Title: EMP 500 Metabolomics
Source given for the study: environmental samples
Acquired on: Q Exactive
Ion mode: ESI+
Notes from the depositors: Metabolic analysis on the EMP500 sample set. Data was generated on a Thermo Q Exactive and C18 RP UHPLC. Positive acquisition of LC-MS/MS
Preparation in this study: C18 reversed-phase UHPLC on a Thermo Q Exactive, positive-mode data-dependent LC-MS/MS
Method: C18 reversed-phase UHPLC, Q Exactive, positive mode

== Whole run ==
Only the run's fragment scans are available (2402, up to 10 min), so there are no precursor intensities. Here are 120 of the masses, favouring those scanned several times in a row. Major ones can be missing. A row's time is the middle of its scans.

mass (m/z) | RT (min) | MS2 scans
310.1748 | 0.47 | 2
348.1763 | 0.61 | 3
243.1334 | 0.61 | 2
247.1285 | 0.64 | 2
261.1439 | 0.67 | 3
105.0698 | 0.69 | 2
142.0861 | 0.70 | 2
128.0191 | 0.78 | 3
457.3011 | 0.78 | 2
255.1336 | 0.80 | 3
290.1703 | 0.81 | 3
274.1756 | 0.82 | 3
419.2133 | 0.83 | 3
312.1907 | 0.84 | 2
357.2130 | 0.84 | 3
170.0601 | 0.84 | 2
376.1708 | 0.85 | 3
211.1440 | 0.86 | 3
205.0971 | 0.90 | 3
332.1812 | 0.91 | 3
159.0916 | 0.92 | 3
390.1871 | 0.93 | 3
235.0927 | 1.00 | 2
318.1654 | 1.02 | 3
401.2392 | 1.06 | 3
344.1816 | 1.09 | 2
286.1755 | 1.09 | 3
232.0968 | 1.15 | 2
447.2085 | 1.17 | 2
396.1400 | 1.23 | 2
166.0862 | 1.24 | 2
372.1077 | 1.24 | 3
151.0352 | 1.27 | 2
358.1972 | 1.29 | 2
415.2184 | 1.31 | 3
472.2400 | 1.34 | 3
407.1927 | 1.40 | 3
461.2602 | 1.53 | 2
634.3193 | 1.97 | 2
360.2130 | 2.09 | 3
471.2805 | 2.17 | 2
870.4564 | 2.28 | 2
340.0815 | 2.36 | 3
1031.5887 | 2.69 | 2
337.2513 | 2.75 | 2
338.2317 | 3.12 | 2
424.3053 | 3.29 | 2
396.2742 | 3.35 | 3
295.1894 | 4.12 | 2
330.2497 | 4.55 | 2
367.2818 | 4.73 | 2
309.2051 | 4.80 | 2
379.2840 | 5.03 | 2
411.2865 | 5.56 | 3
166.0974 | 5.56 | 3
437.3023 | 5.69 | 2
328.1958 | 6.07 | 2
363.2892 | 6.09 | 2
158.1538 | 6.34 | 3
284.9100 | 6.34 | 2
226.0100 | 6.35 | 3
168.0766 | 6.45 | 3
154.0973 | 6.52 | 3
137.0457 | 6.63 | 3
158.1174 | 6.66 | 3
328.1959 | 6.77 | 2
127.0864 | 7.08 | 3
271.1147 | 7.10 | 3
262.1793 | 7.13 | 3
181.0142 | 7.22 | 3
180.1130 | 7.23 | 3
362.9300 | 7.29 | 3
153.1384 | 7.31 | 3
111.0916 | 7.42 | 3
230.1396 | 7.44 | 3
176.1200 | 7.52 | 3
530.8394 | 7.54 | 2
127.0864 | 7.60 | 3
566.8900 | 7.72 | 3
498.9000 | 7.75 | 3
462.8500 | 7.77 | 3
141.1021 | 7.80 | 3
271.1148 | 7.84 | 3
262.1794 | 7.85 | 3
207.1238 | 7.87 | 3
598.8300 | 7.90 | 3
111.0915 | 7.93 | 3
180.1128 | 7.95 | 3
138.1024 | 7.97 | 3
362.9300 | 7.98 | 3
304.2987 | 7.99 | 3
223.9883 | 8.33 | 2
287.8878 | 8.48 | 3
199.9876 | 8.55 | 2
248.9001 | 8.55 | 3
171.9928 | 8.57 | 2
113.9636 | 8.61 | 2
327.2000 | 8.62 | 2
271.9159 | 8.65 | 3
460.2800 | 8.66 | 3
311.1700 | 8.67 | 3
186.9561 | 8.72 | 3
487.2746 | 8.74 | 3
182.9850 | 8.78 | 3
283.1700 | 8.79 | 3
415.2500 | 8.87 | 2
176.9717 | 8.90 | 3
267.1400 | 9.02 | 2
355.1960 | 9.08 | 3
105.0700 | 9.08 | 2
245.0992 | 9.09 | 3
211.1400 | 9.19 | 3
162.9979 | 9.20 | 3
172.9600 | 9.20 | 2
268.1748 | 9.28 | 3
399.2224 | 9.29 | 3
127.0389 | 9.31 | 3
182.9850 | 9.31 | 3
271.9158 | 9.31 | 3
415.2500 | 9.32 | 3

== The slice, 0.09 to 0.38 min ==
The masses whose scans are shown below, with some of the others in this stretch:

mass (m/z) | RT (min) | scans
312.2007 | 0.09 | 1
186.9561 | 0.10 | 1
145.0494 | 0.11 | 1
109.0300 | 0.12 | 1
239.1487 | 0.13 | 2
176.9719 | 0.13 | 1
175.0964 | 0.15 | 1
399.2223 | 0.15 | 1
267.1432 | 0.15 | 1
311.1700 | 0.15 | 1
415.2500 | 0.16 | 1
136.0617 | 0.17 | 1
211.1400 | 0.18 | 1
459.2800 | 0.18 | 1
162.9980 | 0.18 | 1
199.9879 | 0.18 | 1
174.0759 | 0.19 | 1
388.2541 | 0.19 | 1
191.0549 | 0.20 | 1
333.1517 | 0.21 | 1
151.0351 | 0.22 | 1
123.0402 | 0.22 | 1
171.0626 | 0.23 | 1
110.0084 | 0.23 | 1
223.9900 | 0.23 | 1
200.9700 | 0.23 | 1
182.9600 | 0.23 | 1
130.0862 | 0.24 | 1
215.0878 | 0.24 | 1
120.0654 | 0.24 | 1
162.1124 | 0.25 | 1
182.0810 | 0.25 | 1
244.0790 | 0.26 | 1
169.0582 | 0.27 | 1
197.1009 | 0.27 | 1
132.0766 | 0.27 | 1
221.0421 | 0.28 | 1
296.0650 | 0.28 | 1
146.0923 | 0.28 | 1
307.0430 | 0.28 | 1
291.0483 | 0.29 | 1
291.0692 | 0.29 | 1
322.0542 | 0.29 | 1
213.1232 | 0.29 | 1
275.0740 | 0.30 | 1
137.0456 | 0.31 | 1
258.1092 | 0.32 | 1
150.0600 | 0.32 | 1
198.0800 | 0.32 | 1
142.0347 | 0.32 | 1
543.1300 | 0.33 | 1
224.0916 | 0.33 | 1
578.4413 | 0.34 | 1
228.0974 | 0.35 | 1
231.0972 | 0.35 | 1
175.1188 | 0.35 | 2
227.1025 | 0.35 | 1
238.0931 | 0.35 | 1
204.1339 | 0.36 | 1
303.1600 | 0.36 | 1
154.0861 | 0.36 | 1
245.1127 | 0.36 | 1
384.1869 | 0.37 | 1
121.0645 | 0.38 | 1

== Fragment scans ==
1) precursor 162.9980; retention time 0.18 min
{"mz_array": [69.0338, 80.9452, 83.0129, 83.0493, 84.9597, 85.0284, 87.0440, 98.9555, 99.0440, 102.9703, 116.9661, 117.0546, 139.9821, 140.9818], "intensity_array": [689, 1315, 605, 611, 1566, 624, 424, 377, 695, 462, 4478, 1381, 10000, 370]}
Reads as inorganic or metal-containing ion. This scan alone may not settle the call. Confidence 0.78.

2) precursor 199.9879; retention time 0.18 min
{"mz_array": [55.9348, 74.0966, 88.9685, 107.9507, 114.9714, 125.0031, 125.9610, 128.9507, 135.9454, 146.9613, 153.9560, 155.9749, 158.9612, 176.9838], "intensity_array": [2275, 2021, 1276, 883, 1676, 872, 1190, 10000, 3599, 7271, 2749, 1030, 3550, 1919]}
Reads as inorganic or metal-containing ion. Confidence 0.80.

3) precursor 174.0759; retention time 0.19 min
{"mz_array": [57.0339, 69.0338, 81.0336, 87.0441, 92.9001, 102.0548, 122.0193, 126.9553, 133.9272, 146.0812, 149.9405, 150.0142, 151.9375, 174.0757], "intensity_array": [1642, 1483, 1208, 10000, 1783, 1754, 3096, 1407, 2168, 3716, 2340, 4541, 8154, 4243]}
Ion formula C7H12NO4+; adduct and structure open. This scan alone may not settle the call.

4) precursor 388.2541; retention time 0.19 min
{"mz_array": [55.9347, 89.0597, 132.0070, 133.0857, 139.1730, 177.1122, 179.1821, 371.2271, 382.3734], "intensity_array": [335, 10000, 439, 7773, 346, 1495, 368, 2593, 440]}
[M+NH4]+ of C16H34O9, probably Octaethylene glycol, OCCOCCOCCOCCOCCOCCOCCOCCO. Confidence 0.90.
Ranked candidates for C16H34O9 [M+NH4]+: Octaethylene glycol, OCCOCCOCCOCCOCCOCCOCCOCCO, p=0.90; not listed, p=0.10
Fragment ions: 89.0597 C4H9O2+; 133.0857 C6H13O3+; 177.1122 C8H17O4+; 371.2271 C16H35O9+ (NH3 lost)

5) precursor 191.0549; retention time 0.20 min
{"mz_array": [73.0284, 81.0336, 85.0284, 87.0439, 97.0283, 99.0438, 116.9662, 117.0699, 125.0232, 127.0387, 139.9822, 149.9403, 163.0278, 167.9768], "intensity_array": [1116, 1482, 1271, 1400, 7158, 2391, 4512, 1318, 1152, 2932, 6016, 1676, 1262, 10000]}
Ion formula C7H11O6+; adduct and structure open. Some main peaks are unassigned, so the spectrum may be mixed.

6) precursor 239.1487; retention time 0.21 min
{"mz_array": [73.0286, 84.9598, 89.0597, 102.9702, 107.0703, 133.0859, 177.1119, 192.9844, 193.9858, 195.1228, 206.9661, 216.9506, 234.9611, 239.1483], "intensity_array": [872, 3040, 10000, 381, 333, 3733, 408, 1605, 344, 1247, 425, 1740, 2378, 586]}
Likely pentaethylene glycol, OCCOCCOCCOCCOCCO or a close isomer (C10H22O6, [M+H]+). Confidence 0.83. Likely class: Organooxygen compounds.
Ranked candidates for C10H22O6 [M+H]+: pentaethylene glycol, OCCOCCOCCOCCOCCO, p=0.44; not listed, p=0.56
Fragment ions: 73.0286 C3H5O2+; 89.0597 C4H9O2+ (C6H14O4 lost); 133.0859 C6H13O3+ (C4H10O3 lost); 177.1119 C8H17O4+ (C2H6O2 lost); 195.1228 C8H19O5+ (C2H4O lost); 239.1483 C10H23O6+ precursor

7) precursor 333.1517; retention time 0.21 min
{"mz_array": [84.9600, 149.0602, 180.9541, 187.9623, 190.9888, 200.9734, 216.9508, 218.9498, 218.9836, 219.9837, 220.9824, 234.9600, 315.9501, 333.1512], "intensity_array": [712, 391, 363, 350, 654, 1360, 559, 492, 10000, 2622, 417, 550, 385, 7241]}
Ion formula C13H26NaO8+; adduct and structure open. This ion alone may not settle the call. Some main peaks are unassigned, so the spectrum may be mixed.

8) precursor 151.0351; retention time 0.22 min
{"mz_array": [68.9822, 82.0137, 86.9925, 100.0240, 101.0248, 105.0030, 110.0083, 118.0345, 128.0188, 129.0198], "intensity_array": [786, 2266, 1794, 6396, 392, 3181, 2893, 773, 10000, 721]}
Probably not a sample metabolite as such: magnesium adduct ion, MgC5H7N2O2+. Confidence 0.79.

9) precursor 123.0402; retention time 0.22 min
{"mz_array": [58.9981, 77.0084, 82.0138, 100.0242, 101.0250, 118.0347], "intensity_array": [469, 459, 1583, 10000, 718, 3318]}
Probably not a sample metabolite as such: magnesium adduct ion, MgC4H7N2O+. Confidence 0.89.

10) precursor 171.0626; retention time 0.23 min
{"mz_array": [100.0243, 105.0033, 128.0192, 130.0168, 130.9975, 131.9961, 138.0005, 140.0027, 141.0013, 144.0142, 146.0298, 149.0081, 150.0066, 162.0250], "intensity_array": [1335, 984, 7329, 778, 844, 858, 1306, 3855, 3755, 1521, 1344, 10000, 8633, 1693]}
Ion formula probably C6H12NaO4+. This ion alone may not settle the call. Some main peaks are unassigned, so the spectrum may be mixed.

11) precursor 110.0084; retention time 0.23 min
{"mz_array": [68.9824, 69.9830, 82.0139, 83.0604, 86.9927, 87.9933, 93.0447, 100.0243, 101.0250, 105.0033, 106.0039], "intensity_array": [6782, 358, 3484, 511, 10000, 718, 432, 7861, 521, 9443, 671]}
Probably not a sample metabolite as such: magnesium adduct ion, MgC3H4NO2+. Confidence 0.96.

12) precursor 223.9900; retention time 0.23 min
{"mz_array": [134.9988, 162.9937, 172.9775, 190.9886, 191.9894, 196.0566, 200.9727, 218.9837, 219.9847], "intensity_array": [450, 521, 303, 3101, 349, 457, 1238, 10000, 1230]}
Reads as metal adduct ion. Confidence 0.58.

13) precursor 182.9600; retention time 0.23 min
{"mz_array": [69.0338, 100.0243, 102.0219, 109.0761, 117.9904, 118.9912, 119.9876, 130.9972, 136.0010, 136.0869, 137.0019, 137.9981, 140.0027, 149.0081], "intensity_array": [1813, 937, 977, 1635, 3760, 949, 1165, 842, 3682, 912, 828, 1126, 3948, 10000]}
No confident formula. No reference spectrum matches.

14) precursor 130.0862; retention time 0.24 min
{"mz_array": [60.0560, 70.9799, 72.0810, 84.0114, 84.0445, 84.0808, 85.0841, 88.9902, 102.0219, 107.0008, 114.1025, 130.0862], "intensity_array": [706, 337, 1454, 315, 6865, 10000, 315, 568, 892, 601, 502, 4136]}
[M+H]+ of C6H11NO2; best candidate, uncertain: Pipecolic acid, O=C(O)C1CCCCN1. Confidence 0.68.
Ranked candidates for C6H11NO2 [M+H]+: Pipecolic acid, O=C(O)C1CCCCN1, p=0.68; not listed, p=0.32
Fragment ions: 72.0810 C4H10N+ (C2H2O2 lost); 84.0445 C4H6NO+ (C2H6O lost); 84.0808 C5H10N+ (CH2O2 lost); 130.0862 C6H12NO2+ precursor

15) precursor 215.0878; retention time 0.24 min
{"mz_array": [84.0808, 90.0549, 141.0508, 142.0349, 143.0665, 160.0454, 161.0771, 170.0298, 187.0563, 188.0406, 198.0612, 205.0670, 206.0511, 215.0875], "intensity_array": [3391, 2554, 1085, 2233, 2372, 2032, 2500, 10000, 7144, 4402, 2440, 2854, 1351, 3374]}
Losses from the precursor: NH3 to 198.0612, C2H4 to 187.0563, C2H7N to 170.0298. No confident formula. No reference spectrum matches.

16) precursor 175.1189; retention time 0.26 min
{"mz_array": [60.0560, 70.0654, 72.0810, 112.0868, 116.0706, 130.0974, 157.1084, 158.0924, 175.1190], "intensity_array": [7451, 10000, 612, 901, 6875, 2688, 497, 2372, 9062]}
[M+H]+ of Arginine (C6H14N4O2); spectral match. N=C(N)NCCCC(N)C(=O)O A positional isomer or stereoisomer could give the same spectrum.
Fragment ions: 70.0654 C4H8N+ (C2H7N3O2 lost); 72.0810 C4H10N+ (C2H5N3O2 lost); 112.0868 C5H10N3+ (CH5NO2 lost); 116.0706 C5H10NO2+ (CH5N3 lost); 130.0974 C5H12N3O+ (CH3NO lost); 157.1084 C6H13N4O+ (H2O lost); 158.0924 C6H12N3O2+ (NH3 lost); 175.1190 C6H15N4O2+ precursor

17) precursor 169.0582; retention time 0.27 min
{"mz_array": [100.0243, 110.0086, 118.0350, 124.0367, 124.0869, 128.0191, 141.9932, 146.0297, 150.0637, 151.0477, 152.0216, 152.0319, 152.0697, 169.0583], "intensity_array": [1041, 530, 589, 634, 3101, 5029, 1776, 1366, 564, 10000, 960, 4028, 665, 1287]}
[M+Na]+ of C5H10N2O3, probably Glutamine, NC(=O)CCC(N)C(=O)O. Confidence 0.71.
Ranked candidates for C5H10N2O3 [M+Na]+: Glutamine, NC(=O)CCC(N)C(=O)O, p=0.71; Isoglutamine, NC(=O)C(N)CCC(=O)O, p=0.04; not listed, p=0.25
Fragment ions: 124.0367 C4H7NNaO2+ (CH3NO lost); 151.0477 C5H8N2NaO2+ (H2O lost); 152.0319 C5H7NNaO3+ (NH3 lost); 169.0583 C5H10N2NaO3+ precursor

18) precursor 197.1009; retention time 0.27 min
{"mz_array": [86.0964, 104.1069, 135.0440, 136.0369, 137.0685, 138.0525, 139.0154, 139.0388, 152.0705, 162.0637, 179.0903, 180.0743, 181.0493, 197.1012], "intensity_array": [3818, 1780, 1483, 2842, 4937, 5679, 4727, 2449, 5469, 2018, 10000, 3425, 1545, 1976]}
Comes out with scan 16, and together they fit one molecule, C6H14N4O2, as [M+H]+ there and [M+Na]+ here. [M+Na]+ of C6H14N4O2; best candidate, uncertain: Arginine, NC(N)=NCCCC(N)C(=O)O. Confidence 0.56.
Ranked candidates for C6H14N4O2 [M+Na]+: Arginine, NC(N)=NCCCC(N)C(=O)O, p=0.56; not listed, p=0.44
Fragment ions: 86.0964 C5H12N+ (CH2N3NaO2 lost); 104.1069 C5H14NO+ (CN3NaO lost); 136.0369 C5H7NNaO2+ (CH7N3 lost); 137.0685 C5H10N2NaO+ (CH4N2O lost); 138.0525 C5H9NNaO2+ (CH5N3 lost); 179.0903 C6H12N4NaO+ (H2O lost); 180.0743 C6H11N3NaO2+ (NH3 lost); 197.1012 C6H14N4NaO2+ precursor

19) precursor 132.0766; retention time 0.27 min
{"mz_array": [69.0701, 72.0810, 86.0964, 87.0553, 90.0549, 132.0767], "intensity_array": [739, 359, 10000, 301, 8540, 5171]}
[M+H]+ of C4H9N3O2, probably Creatine, CN(CC(=O)O)C(=N)N.

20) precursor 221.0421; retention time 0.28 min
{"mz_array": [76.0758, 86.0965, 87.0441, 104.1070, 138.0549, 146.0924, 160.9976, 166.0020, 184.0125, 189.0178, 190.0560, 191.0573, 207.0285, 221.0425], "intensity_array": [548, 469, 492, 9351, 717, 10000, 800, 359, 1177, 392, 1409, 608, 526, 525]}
Ion formula probably C6H14KO6+. This ion alone may not settle the call. Some main peaks are unassigned, so the spectrum may be mixed.

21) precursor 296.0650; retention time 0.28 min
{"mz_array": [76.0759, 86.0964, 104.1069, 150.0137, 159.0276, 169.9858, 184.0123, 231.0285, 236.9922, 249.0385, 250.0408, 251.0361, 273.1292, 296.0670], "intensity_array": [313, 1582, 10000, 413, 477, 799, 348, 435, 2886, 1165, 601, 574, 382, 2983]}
[M+K]+ of C8H20NO6P, probably Glycero-3-phosphocholine, C[N+](C)(C)CCOP(=O)([O-])OCC(O)CO. This ion alone may not settle the call. Confidence 0.79.
Fragment ions: 86.0964 C5H12N+; 104.1069 C5H14NO+ choline; 236.9922 C5H11KO6P+ (C3H9N lost); 296.0670 C8H20KNO6P+ precursor

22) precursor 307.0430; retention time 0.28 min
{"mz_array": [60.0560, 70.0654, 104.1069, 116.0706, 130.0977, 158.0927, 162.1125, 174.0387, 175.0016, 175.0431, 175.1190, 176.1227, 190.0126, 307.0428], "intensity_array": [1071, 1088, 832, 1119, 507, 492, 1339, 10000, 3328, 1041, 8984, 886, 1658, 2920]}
Losses from the precursor: C5H8O4 to 175.0016. Fragments with one fitting formula: 116.0706 C5H10NO2+, 104.1069 C5H14NO+, 70.0654 C4H8N+. No confident formula. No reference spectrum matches.

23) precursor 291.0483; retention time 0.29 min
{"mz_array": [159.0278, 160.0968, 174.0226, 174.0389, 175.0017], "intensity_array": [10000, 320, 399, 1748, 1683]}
Candidate ion formulas, none certain: C8H12N4O6P+ 0.16. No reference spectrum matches.

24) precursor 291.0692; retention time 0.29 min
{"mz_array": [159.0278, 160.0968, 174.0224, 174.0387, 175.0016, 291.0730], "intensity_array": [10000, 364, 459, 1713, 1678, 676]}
[M+Na]+ of C10H12N4O5, probably Inosine, O=c1nc[nH]c2c1ncn2C1OC(CO)C(O)C1O. Confidence 0.80. Likely class: Purine nucleosides.
Ranked candidates for C10H12N4O5 [M+Na]+: Inosine, O=c1nc[nH]c2c1ncn2C1OC(CO)C(O)C1O, p=0.80; not listed, p=0.20
Fragment ions: 159.0278 C5H4N4NaO+ (C5H8O4 lost); 174.0387 C6H8NO5+ (C4H4N3Na lost); 291.0730 C10H12N4NaO5+ precursor

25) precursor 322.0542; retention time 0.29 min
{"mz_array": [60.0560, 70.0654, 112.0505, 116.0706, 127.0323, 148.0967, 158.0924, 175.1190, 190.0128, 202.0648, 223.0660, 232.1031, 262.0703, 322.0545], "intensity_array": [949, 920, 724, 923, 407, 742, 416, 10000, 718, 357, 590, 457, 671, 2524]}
Fragments with one fitting formula: 116.0706 C5H10NO2+, 112.0505 C4H6N3O+, 70.0654 C4H8N+. No confident formula. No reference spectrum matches.

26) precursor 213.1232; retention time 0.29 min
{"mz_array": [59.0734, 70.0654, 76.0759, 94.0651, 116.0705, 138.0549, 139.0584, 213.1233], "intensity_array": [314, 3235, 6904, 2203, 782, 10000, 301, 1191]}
[M+H]+ of C10H16N2O3; a weak lead is Pro-Pro, O=C(O)C1CCCN1C(=O)C1CCCN1 or something close to it. Confidence 0.52. Likely class: Carboxylic acids and derivatives. This scan alone may not settle the call.
Fragment ions: 70.0654 C4H8N+ (C6H9NO3 lost); 76.0759 C3H10NO+ (C7H7NO2 lost); 94.0651 C6H8N+ (C4H9NO3 lost); 116.0705 C5H10NO2+ (C5H7NO lost); 138.0549 C7H8NO2+ (C3H9NO lost); 213.1233 C10H17N2O3+ precursor

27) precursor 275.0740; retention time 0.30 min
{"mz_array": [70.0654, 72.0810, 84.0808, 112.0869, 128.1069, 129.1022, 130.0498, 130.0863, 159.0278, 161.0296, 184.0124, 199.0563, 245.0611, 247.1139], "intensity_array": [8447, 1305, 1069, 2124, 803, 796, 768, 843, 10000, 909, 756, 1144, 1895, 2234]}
[M+Na]+ of C10H12N4O4; best candidate, uncertain: Deoxyinosine, O=c1[nH]cnc2c1ncn2C1CC(O)C(CO)O1. Confidence 0.56.
Ranked candidates for C10H12N4O4 [M+Na]+: Deoxyinosine, O=c1[nH]cnc2c1ncn2C1CC(O)C(CO)O1, p=0.56; not listed, p=0.44
Fragment ions: 70.0654 C4H8N+; 72.0810 C4H10N+; 84.0808 C5H10N+ (C5H2N3NaO4 lost); 112.0869 C5H10N3+ (C5H2NNaO4 lost); 130.0498 C5H8NO3+ (C5H4N3NaO lost); 159.0278 C5H4N4NaO+ (C5H8O3 lost)

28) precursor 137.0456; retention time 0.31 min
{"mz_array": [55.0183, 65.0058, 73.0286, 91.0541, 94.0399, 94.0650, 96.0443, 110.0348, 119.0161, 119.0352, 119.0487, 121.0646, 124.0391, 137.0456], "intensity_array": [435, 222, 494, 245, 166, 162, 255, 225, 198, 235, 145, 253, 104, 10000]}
Ion C5H5N4O+, likely [M+H]+ of C5H4N4O; structure open.

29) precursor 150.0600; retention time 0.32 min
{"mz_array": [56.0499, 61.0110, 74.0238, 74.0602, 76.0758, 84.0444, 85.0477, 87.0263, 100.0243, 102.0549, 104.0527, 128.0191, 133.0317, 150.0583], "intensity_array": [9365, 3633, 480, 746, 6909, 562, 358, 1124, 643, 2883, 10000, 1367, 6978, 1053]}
Ion C5H12NO2S+, likely [M+H]+ of C5H11NO2S; structure open. Confidence 0.84. Likely class: Carboxylic acids and derivatives.
Ranked candidates for C5H11NO2S [M+H]+: Methionine, CSCCC(N)C(=O)O, p=0.15; not listed, p=0.85
Fragment ions: 56.0499 C3H6N+ (C2H6O2S lost); 61.0110 C2H5S+ (C3H7NO2 lost); 74.0238 C2H4NO2+ (C3H8S lost); 74.0602 C3H8NO+ (C2H4OS lost); 76.0758 C3H10NO+ (C2H2OS lost); 84.0444 C4H6NO+; 87.0263 C4H7S+ (CH5NO2 lost); 102.0549 C4H8NO2+ (CH4S lost); 104.0527 C4H10NS+ (CH2O2 lost); 133.0317 C5H9O2S+ (NH3 lost); 150.0583 C5H12NO2S+ precursor

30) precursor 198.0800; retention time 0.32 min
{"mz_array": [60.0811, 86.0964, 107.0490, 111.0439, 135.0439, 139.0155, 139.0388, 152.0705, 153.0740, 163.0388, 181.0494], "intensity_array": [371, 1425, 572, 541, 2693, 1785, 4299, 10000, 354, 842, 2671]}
Ion formula probably C6H16NO4S+. This scan alone may not settle the call. Some main peaks are unassigned, so the spectrum may be mixed.

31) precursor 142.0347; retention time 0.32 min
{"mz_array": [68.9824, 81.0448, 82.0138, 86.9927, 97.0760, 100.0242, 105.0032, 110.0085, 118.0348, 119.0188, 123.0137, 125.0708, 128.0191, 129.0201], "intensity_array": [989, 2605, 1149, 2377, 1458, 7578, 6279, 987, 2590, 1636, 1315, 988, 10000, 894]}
Probably not a sample metabolite as such: magnesium adduct ion, MgC4H8NO3+. Confidence 0.70.

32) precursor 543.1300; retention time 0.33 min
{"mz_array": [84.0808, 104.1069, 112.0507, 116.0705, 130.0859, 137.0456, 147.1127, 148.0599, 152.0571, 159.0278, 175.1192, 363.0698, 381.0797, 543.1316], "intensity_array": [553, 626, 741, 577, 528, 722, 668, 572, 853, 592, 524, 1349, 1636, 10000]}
Losses from the precursor: C6H10O5 to 381.0797. Fragments with one fitting formula: 147.1127 C6H15N2O2+, 116.0705 C5H10NO2+, 104.1069 C5H14NO+, 84.0808 C5H10N+. No confident formula. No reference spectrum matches.

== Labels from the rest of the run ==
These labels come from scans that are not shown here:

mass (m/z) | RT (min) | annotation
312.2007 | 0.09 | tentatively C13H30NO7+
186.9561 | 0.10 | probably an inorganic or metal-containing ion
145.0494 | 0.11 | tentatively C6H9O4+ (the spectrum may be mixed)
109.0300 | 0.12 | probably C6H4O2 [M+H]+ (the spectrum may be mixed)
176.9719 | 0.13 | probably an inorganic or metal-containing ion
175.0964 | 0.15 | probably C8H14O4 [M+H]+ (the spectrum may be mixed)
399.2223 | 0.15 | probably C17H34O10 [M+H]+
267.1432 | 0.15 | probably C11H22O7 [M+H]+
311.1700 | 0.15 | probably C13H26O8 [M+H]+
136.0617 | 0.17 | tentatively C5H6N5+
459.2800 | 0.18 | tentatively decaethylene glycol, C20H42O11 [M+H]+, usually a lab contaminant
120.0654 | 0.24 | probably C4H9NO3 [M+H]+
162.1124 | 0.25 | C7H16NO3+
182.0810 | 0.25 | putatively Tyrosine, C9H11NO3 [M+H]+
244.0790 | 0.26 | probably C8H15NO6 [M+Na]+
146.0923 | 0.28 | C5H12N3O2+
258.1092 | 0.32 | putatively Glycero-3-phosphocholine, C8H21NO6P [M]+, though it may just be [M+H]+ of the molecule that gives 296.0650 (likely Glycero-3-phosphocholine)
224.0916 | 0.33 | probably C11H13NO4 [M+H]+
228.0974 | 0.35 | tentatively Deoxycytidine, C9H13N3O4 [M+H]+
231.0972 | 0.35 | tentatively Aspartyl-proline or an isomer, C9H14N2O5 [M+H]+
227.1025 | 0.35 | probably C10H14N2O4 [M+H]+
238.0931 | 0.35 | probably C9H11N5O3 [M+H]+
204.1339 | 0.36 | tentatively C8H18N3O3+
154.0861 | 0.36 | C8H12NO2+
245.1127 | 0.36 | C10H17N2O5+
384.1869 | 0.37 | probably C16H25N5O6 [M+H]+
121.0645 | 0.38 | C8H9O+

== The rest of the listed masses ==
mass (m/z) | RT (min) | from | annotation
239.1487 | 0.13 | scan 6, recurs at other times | likely pentaethylene glycol or an isomer, C10H22O6 [M+H]+, usually a lab contaminant (perhaps background, or a peak's tail)
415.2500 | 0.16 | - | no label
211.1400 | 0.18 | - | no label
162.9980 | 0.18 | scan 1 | probably an inorganic or metal-containing ion
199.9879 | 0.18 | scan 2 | probably an inorganic or metal-containing ion
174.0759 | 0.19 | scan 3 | probably C7H12NO4+
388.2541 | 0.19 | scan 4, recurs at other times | likely Octaethylene glycol, C16H34O9 [M+NH4]+, usually a lab contaminant (perhaps background, or a peak's tail)
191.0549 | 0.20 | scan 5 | probably C7H11O6+ (the spectrum may be mixed)
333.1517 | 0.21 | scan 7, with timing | probably [M+Na]+ of the molecule that gives 311.1700 (C13H26O8)
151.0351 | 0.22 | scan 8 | probably a magnesium adduct ion
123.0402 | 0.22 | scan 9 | probably a magnesium adduct ion
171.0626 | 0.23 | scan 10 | tentatively C6H12NaO4+ (the spectrum may be mixed)
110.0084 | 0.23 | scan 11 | probably a magnesium adduct ion
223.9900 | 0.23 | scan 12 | probably a metal adduct ion
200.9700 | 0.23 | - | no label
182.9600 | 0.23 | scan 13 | no label
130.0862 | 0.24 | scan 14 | tentatively Pipecolic acid, C6H11NO2 [M+H]+
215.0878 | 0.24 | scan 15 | no label
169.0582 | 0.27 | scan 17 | likely Glutamine, C5H10N2O3 [M+Na]+
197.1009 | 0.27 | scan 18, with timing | probably [M+Na]+ of the molecule that gives 175.1188 (putatively Arginine)
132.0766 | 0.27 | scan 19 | likely Creatine, C4H9N3O2 [M+H]+
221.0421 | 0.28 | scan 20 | tentatively C6H14KO6+ (the spectrum may be mixed)
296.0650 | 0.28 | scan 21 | likely Glycero-3-phosphocholine, C8H20NO6P [M+K]+
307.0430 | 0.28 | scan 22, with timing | probably [M+K]+ of the molecule that gives 291.0692 (likely Inosine)
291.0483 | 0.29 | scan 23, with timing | probably [M+K]+ of the molecule that gives 275.0740 (tentatively Deoxyinosine)
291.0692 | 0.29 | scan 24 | likely Inosine, C10H12N4O5 [M+Na]+
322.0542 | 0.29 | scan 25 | no label
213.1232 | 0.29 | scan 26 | tentatively Pro-Pro or an isomer, C10H16N2O3 [M+H]+
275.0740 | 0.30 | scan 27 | tentatively Deoxyinosine, C10H12N4O4 [M+Na]+
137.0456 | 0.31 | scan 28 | probably C5H4N4O [M+H]+
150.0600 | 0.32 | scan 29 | probably C5H11NO2S [M+H]+
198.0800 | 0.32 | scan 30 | tentatively C6H16NO4S+ (the spectrum may be mixed)
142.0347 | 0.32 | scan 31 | probably a magnesium adduct ion
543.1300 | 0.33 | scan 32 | no label
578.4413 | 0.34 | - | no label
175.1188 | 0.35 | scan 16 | putatively Arginine, C6H14N4O2 [M+H]+
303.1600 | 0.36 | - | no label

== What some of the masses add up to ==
- At 0.15 min, 2 masses probably come from one molecule, C13H26O8: 311.1700 [M+H]+ and 333.1517 [M+Na]+.
- At 0.29 min, 2 masses probably come from one molecule, likely Inosine (C10H12N4O5): 291.0692 [M+Na]+ and 307.0430 [M+K]+.
- At 0.30 min, 2 masses probably come from one molecule, tentatively Deoxyinosine (C10H12N4O4): 275.0740 [M+Na]+ and 291.0483 [M+K]+.
- At 0.35 min, 2 masses probably come from one molecule, putatively Arginine (C6H14N4O2): 175.1188 [M+H]+ and 197.1009 [M+Na]+.